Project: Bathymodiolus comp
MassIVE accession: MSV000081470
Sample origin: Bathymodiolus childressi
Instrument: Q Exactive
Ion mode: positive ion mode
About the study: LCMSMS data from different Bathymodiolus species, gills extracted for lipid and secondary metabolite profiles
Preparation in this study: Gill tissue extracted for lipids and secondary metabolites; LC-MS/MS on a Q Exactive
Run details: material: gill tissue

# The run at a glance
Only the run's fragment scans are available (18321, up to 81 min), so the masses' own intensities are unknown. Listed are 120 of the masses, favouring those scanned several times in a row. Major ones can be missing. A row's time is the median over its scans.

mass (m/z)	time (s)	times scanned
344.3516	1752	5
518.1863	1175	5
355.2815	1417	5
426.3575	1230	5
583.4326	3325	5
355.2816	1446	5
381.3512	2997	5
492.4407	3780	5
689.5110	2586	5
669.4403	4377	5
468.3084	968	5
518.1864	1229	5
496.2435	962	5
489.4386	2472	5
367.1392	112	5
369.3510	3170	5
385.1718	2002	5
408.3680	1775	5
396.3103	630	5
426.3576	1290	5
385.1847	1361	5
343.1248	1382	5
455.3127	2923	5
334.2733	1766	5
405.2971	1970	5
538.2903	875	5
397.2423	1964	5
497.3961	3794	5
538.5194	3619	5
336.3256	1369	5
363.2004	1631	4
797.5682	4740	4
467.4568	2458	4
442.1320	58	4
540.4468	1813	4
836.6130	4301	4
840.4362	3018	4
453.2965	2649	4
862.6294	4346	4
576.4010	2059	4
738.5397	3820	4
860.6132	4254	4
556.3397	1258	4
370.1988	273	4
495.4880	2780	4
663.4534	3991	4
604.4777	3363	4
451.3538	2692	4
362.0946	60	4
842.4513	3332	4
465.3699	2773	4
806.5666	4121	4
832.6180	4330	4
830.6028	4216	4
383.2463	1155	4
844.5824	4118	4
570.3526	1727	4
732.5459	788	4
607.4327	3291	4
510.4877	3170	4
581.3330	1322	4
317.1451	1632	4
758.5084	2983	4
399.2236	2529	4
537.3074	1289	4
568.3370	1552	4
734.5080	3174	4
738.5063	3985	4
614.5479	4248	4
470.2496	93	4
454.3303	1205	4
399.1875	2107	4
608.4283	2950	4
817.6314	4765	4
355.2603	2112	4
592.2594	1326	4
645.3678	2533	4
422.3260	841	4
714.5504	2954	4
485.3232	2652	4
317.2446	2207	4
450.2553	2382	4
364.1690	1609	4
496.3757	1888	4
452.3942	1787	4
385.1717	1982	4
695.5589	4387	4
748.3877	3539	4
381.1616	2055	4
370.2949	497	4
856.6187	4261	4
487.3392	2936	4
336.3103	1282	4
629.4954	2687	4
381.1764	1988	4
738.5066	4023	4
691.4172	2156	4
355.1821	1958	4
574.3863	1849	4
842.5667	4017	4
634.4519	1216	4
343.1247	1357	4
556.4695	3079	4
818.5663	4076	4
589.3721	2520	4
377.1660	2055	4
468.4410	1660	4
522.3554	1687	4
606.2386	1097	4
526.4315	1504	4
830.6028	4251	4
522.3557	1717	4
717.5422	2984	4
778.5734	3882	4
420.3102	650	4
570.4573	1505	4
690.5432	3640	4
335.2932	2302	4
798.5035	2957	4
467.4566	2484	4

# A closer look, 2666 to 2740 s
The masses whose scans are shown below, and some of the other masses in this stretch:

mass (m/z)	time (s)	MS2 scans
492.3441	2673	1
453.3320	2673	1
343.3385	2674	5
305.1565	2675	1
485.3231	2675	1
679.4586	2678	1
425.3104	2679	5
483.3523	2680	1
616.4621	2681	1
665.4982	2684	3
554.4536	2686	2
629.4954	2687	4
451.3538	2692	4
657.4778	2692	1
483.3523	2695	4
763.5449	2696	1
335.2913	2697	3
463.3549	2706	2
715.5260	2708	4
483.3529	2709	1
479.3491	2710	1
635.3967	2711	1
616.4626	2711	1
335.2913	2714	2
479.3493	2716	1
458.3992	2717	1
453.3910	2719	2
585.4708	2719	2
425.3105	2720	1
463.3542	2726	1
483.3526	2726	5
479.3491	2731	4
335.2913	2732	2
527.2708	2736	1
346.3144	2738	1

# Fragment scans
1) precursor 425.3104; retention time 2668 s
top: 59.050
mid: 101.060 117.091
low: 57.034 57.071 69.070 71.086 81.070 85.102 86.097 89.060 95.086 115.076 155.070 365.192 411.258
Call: Tentative: PPG (7) (C21H44O8, [M+H]+), OC(C)COC(C)COC(C)COC(C)COC(C)COC(C)COC(C)CO, or a close isomer.
Annotated peaks: m/z 57.034 C3H5O+; m/z 59.050 C3H7O+; m/z 89.060 C4H9O2+; m/z 115.076 C6H11O2+; m/z 117.091 C6H13O2+

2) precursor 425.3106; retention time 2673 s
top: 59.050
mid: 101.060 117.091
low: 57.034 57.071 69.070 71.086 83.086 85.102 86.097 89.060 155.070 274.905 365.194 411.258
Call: PPG (7), CC(O)COC(C)COC(C)COC(C)COC(C)COC(C)COC(C)CO or a close isomer (C21H44O8, [M+H]+).
Ranked candidates for C21H44O8 [M+H]+: 47% PPG (7), CC(O)COC(C)COC(C)COC(C)COC(C)COC(C)COC(C)CO; 53% not listed
Annotated peaks: m/z 57.034 C3H5O+; m/z 57.071 C4H9+; m/z 59.050 C3H7O+; m/z 71.086 C5H11+; m/z 85.102 C6H13+; m/z 89.060 C4H9O2+; m/z 101.060 C5H9O2+; m/z 117.091 C6H13O2+; m/z 155.070 C8H11O3+

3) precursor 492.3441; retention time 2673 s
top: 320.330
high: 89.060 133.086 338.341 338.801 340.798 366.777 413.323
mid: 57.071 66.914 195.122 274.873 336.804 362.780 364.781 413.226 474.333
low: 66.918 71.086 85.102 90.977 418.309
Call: Tentative composition C25H51NO6P+. A better scan would help confirm this.

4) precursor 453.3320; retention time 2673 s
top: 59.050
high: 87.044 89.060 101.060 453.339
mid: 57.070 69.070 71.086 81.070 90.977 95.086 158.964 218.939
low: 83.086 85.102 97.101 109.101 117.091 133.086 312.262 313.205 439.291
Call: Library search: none. No formula scored well. Low-mass fragments fit 133.086 C6H13O3+, 117.091 C6H13O2+, 109.101 C8H13+, 101.060 C5H9O2+, 97.101 C7H13+, 95.086 C7H11+, 89.060 C4H9O2+, 87.044 C4H7O2+, 85.102 C6H13+, 83.086 C6H11+, 81.070 C6H9+, 71.086 C5H11+, 69.070 C5H9+, 57.070 C4H9+. Often a marker: 89.060 (polyethylene glycol unit); isomers are possible.

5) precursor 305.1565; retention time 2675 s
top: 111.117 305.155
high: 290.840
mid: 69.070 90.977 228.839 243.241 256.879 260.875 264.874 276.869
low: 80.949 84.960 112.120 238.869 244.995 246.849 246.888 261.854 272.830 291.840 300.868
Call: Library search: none. No formula scored well. Low-mass fragments fit 111.117 C8H15+, 69.070 C5H9+.

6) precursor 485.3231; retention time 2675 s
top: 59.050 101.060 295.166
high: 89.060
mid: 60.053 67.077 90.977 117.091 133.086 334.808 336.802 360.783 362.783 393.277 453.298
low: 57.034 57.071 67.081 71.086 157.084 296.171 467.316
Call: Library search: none. Ranked ion formulas (unconfirmed): C25H45N2O7+, score 0.22. Losses from the precursor: CH4O to 453.298. Low-mass fragments fit 133.086 C6H13O3+, 117.091 C6H13O2+, 101.060 C5H9O2+, 89.060 C4H9O2+, 71.086 C5H11+, 59.050 C3H7O+, 57.034 C3H5O+. Often a marker: 133.086 (polyethylene glycol unit), 89.060 (polyethylene glycol unit); isomers are possible.

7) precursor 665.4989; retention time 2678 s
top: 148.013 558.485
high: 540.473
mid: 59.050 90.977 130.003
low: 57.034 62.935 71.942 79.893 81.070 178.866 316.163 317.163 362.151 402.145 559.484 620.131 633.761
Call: The ion is C36H71N2NaO5P+. Another ion of the same compound would help confirm this.

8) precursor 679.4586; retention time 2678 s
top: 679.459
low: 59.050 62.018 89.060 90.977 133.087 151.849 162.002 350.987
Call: Tentative composition C33H68NaO12+. Another ion of the same compound would help confirm this.

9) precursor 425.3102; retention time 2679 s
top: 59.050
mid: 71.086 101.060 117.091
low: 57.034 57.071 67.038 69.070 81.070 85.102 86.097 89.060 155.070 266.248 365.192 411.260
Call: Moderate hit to PPG (7), CC(O)COC(C)COC(C)COC(C)COC(C)COC(C)COC(C)CO; C21H44O8 as [M+H]+. The formula is firmer than the structure.
Annotated peaks: m/z 57.034 C3H5O+; m/z 59.050 C3H7O+; m/z 89.060 C4H9O2+; m/z 117.091 C6H13O2+

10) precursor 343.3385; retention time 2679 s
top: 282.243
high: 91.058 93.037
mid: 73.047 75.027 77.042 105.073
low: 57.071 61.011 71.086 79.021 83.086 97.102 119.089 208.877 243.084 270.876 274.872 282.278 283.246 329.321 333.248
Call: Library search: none. No formula scored well. Low-mass fragments fit 97.102 C7H13+, 83.086 C6H11+, 71.086 C5H11+, 57.071 C4H9+.

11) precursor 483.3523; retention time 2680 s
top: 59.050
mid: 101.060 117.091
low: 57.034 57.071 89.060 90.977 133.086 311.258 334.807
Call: Level 3: C24H50O9 | [M+H]+ | PPG (8) or isomer | CC(O)COC(C)COC(C)COC(C)COC(C)COC(C)COC(C)COC(C)CO.
Annotated peaks: m/z 57.034 C3H5O+; m/z 59.050 C3H7O+; m/z 117.091 C6H13O2+

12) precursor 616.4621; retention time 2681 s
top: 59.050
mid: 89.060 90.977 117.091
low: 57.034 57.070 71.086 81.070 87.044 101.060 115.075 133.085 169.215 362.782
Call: PPG (10), CC(O)COC(C)COC(C)COC(C)COC(C)COC(C)COC(C)COC(C)COC(C)COC(C)CO or a close isomer (C30H62O11, [M+NH4]+).
Ranked candidates for C30H62O11 [M+NH4]+: 29% PPG (10), CC(O)COC(C)COC(C)COC(C)COC(C)COC(C)COC(C)COC(C)COC(C)COC(C)CO; 71% not listed
Annotated peaks: m/z 57.034 C3H5O+; m/z 59.050 C3H7O+; m/z 89.060 C4H9O2+; m/z 101.060 C5H9O2+; m/z 115.075 C6H11O2+; m/z 117.091 C6H13O2+

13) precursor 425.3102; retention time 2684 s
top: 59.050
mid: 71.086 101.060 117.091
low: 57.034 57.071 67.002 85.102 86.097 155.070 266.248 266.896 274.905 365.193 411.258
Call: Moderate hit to PPG (7), CC(O)COC(C)COC(C)COC(C)COC(C)COC(C)COC(C)CO; C21H44O8 as [M+H]+. The formula is firmer than the structure.
Annotated peaks: m/z 57.034 C3H5O+; m/z 59.050 C3H7O+; m/z 117.091 C6H13O2+

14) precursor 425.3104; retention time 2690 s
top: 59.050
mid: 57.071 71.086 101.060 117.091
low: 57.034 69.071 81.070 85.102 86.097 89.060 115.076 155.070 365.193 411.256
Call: C21H44O8, [M+H]+: PPG (7) or an isomer (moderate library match). CC(O)COC(C)COC(C)COC(C)COC(C)COC(C)COC(C)CO.
Annotated peaks: m/z 57.034 C3H5O+; m/z 59.050 C3H7O+; m/z 89.060 C4H9O2+; m/z 115.076 C6H11O2+; m/z 117.091 C6H13O2+

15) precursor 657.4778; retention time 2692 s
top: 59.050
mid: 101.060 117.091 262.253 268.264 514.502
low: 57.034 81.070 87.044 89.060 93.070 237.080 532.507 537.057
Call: [M+H]+ of C33H68O12, probably PPG (11), CC(O)COC(C)COC(C)COC(C)COC(C)COC(C)COC(C)COC(C)COC(C)COC(C)COC(C)CO. Likely class: Organooxygen compounds.
Ranked candidates for C33H68O12 [M+H]+: 85% PPG (11), CC(O)COC(C)COC(C)COC(C)COC(C)COC(C)COC(C)COC(C)COC(C)COC(C)COC(C)CO; 15% not listed
Annotated peaks: m/z 57.034 C3H5O+; m/z 59.050 C3H7O+; m/z 81.070 C6H9+; m/z 87.044 C4H7O2+; m/z 101.060 C5H9O2+; m/z 117.091 C6H13O2+

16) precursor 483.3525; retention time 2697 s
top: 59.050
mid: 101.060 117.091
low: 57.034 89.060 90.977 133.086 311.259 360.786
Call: PPG (8), CC(O)COC(C)COC(C)COC(C)COC(C)COC(C)COC(C)COC(C)CO or a close isomer (C24H50O9, [M+H]+).
Ranked candidates for C24H50O9 [M+H]+: 43% PPG (8), CC(O)COC(C)COC(C)COC(C)COC(C)COC(C)COC(C)COC(C)CO; 57% not listed
Annotated peaks: m/z 57.034 C3H5O+; m/z 59.050 C3H7O+; m/z 89.060 C4H9O2+; m/z 101.060 C5H9O2+; m/z 117.091 C6H13O2+

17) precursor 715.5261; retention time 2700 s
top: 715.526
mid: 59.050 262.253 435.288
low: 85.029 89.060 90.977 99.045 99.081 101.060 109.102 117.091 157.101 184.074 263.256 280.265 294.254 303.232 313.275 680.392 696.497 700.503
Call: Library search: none. No formula scored well. Low-mass fragments fit 117.091 C6H13O2+, 109.102 C8H13+, 101.060 C5H9O2+, 99.081 C6H11O+, 99.045 C5H7O2+, 89.060 C4H9O2+, 85.029 C4H5O2+.

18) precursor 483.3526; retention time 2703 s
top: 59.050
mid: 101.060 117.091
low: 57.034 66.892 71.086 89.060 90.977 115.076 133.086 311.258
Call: [M+H]+ of C24H50O9. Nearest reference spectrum PPG (8), CC(O)COC(C)COC(C)COC(C)COC(C)COC(C)COC(C)COC(C)CO; the fit is partial, so an isomer is as likely.
Annotated peaks: m/z 57.034 C3H5O+; m/z 59.050 C3H7O+; m/z 115.076 C6H11O2+; m/z 117.091 C6H13O2+

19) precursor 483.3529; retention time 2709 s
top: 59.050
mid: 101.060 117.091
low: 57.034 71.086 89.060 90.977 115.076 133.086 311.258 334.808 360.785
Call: Level 3: C24H50O9 | [M+H]+ | PPG (8) or isomer | C(OC(C)COC(C)COC(C)COC(C)COC(C)COC(C)COC(C)CO)C(C)O.
Annotated peaks: m/z 57.034 C3H5O+; m/z 59.050 C3H7O+; m/z 115.076 C6H11O2+; m/z 117.091 C6H13O2+

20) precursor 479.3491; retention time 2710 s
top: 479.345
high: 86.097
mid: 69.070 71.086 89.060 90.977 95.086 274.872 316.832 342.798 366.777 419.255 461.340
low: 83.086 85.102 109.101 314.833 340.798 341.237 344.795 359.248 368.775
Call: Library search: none. No formula scored well. Losses from the precursor: H2O to 461.340. Low-mass fragments fit 109.101 C8H13+, 95.086 C7H11+, 89.060 C4H9O2+, 86.097 C5H12N+, 85.102 C6H13+, 83.086 C6H11+, 71.086 C5H11+, 69.070 C5H9+. Often a marker: 89.060 (polyethylene glycol unit); isomers are possible.

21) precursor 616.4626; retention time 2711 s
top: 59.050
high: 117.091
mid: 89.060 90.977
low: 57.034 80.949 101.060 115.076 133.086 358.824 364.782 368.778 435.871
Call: PPG (10), CC(O)COC(C)COC(C)COC(C)COC(C)COC(C)COC(C)COC(C)COC(C)COC(C)CO or a close isomer (C30H62O11, [M+NH4]+).
Ranked candidates for C30H62O11 [M+NH4]+: 29% PPG (10), CC(O)COC(C)COC(C)COC(C)COC(C)COC(C)COC(C)COC(C)COC(C)COC(C)CO; 71% not listed
Annotated peaks: m/z 57.034 C3H5O+; m/z 59.050 C3H7O+; m/z 89.060 C4H9O2+; m/z 117.091 C6H13O2+; m/z 133.086 C6H13O3+

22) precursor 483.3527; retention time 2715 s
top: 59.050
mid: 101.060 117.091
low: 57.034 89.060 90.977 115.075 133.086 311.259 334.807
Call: PPG (8), CC(O)COC(C)COC(C)COC(C)COC(C)COC(C)COC(C)COC(C)CO or a close isomer (C24H50O9, [M+H]+).
Ranked candidates for C24H50O9 [M+H]+: 43% PPG (8), CC(O)COC(C)COC(C)COC(C)COC(C)COC(C)COC(C)COC(C)CO; 57% not listed
Annotated peaks: m/z 57.034 C3H5O+; m/z 59.050 C3H7O+; m/z 89.060 C4H9O2+; m/z 101.060 C5H9O2+; m/z 117.091 C6H13O2+

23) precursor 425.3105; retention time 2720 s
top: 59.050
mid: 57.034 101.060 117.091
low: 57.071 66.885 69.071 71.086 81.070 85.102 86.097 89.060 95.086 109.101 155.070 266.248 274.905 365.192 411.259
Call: PPG (7), CC(O)COC(C)COC(C)COC(C)COC(C)COC(C)COC(C)CO or a close isomer (C21H44O8, [M+H]+).
Ranked candidates for C21H44O8 [M+H]+: 47% PPG (7), CC(O)COC(C)COC(C)COC(C)COC(C)COC(C)COC(C)CO; 53% not listed
Annotated peaks: m/z 57.034 C3H5O+; m/z 57.071 C4H9+; m/z 59.050 C3H7O+; m/z 71.086 C5H11+; m/z 81.070 C6H9+; m/z 85.102 C6H13+; m/z 89.060 C4H9O2+; m/z 95.086 C7H11+; m/z 101.060 C5H9O2+; m/z 109.101 C8H13+; m/z 117.091 C6H13O2+; m/z 155.070 C8H11O3+

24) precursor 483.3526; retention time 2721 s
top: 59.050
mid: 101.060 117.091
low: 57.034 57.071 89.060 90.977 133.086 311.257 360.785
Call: PPG (8), CC(O)COC(C)COC(C)COC(C)COC(C)COC(C)COC(C)COC(C)CO or a close isomer (C24H50O9, [M+H]+). Likely class: Organooxygen compounds.
Ranked candidates for C24H50O9 [M+H]+: 43% PPG (8), CC(O)COC(C)COC(C)COC(C)COC(C)COC(C)COC(C)COC(C)CO; 57% not listed
Annotated peaks: m/z 57.034 C3H5O+; m/z 59.050 C3H7O+; m/z 89.060 C4H9O2+; m/z 101.060 C5H9O2+; m/z 117.091 C6H13O2+; m/z 133.086 C6H13O3+

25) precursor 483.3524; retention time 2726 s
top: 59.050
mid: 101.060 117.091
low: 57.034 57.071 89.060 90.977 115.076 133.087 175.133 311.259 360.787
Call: Tentative: PPG (8) (C24H50O9, [M+H]+), CC(O)COC(C)COC(C)COC(C)COC(C)COC(C)COC(C)COC(C)CO, or a close isomer.
Annotated peaks: m/z 57.034 C3H5O+; m/z 59.050 C3H7O+; m/z 115.076 C6H11O2+; m/z 117.091 C6H13O2+; m/z 175.133 C9H19O3+

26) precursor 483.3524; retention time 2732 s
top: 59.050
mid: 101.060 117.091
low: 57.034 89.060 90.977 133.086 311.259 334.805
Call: PPG (8), CC(O)COC(C)COC(C)COC(C)COC(C)COC(C)COC(C)COC(C)CO or a close isomer (C24H50O9, [M+H]+).
Ranked candidates for C24H50O9 [M+H]+: 43% PPG (8), CC(O)COC(C)COC(C)COC(C)COC(C)COC(C)COC(C)COC(C)CO; 57% not listed
Annotated peaks: m/z 57.034 C3H5O+; m/z 59.050 C3H7O+; m/z 89.060 C4H9O2+; m/z 101.060 C5H9O2+; m/z 117.091 C6H13O2+

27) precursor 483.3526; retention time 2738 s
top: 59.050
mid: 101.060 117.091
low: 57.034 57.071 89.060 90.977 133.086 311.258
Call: C24H50O9, [M+H]+: PPG (8) or an isomer (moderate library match). CC(O)COC(C)COC(C)COC(C)COC(C)COC(C)COC(C)COC(C)CO.
Annotated peaks: m/z 57.034 C3H5O+; m/z 59.050 C3H7O+; m/z 117.091 C6H13O2+

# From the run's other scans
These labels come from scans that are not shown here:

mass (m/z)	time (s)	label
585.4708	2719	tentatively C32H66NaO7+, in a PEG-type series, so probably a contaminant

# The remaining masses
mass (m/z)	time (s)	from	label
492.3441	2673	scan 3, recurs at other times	tentatively C25H51NO6P+ (perhaps background, or a peak's tail)
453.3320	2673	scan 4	unknown
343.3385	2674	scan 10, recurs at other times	unknown (perhaps background, or a peak's tail)
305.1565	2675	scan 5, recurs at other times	unknown (perhaps background, or a peak's tail)
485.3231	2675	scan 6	unknown
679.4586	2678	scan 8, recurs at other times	tentatively C33H68NaO12+ (perhaps background, or a peak's tail)
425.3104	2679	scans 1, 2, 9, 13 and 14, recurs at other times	PPG (7) or an isomer, C21H44O8 [M+H]+, usually a lab contaminant (perhaps background, or a peak's tail)
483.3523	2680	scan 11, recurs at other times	tentatively PPG (8) or an isomer, C24H50O9 [M+H]+, usually a lab contaminant (perhaps background, or a peak's tail)
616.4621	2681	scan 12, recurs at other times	PPG (10) or an isomer, C30H62O11 [M+NH4]+, usually a lab contaminant (perhaps background, or a peak's tail)
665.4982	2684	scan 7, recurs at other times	probably C36H71N2NaO5P+ (perhaps background, or a peak's tail)
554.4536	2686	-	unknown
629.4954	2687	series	likely a PEG-type polymer or detergent, one of a series with steps of C2H4O
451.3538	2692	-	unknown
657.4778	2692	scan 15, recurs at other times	likely PPG (11), C33H68O12 [M+H]+, usually a lab contaminant (perhaps background, or a peak's tail)
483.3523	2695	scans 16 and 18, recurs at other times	PPG (8) or an isomer, C24H50O9 [M+H]+, usually a lab contaminant (perhaps background, or a peak's tail)
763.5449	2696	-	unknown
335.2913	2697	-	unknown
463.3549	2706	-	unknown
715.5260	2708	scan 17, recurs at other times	unknown (perhaps background, or a peak's tail)
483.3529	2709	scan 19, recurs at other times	tentatively PPG (8) or an isomer, C24H50O9 [M+H]+, usually a lab contaminant (perhaps background, or a peak's tail)
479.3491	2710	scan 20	unknown
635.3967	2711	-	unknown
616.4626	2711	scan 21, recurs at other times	PPG (10) or an isomer, C30H62O11 [M+NH4]+, usually a lab contaminant (perhaps background, or a peak's tail)
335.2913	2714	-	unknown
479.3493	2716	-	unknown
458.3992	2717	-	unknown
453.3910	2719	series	likely a PEG-type polymer or detergent, one of a series with steps of C2H4O
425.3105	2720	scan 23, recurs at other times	PPG (7) or an isomer, C21H44O8 [M+H]+, usually a lab contaminant (perhaps background, or a peak's tail)
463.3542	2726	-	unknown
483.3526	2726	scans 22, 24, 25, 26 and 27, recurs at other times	PPG (8) or an isomer, C24H50O9 [M+H]+, usually a lab contaminant (perhaps background, or a peak's tail)
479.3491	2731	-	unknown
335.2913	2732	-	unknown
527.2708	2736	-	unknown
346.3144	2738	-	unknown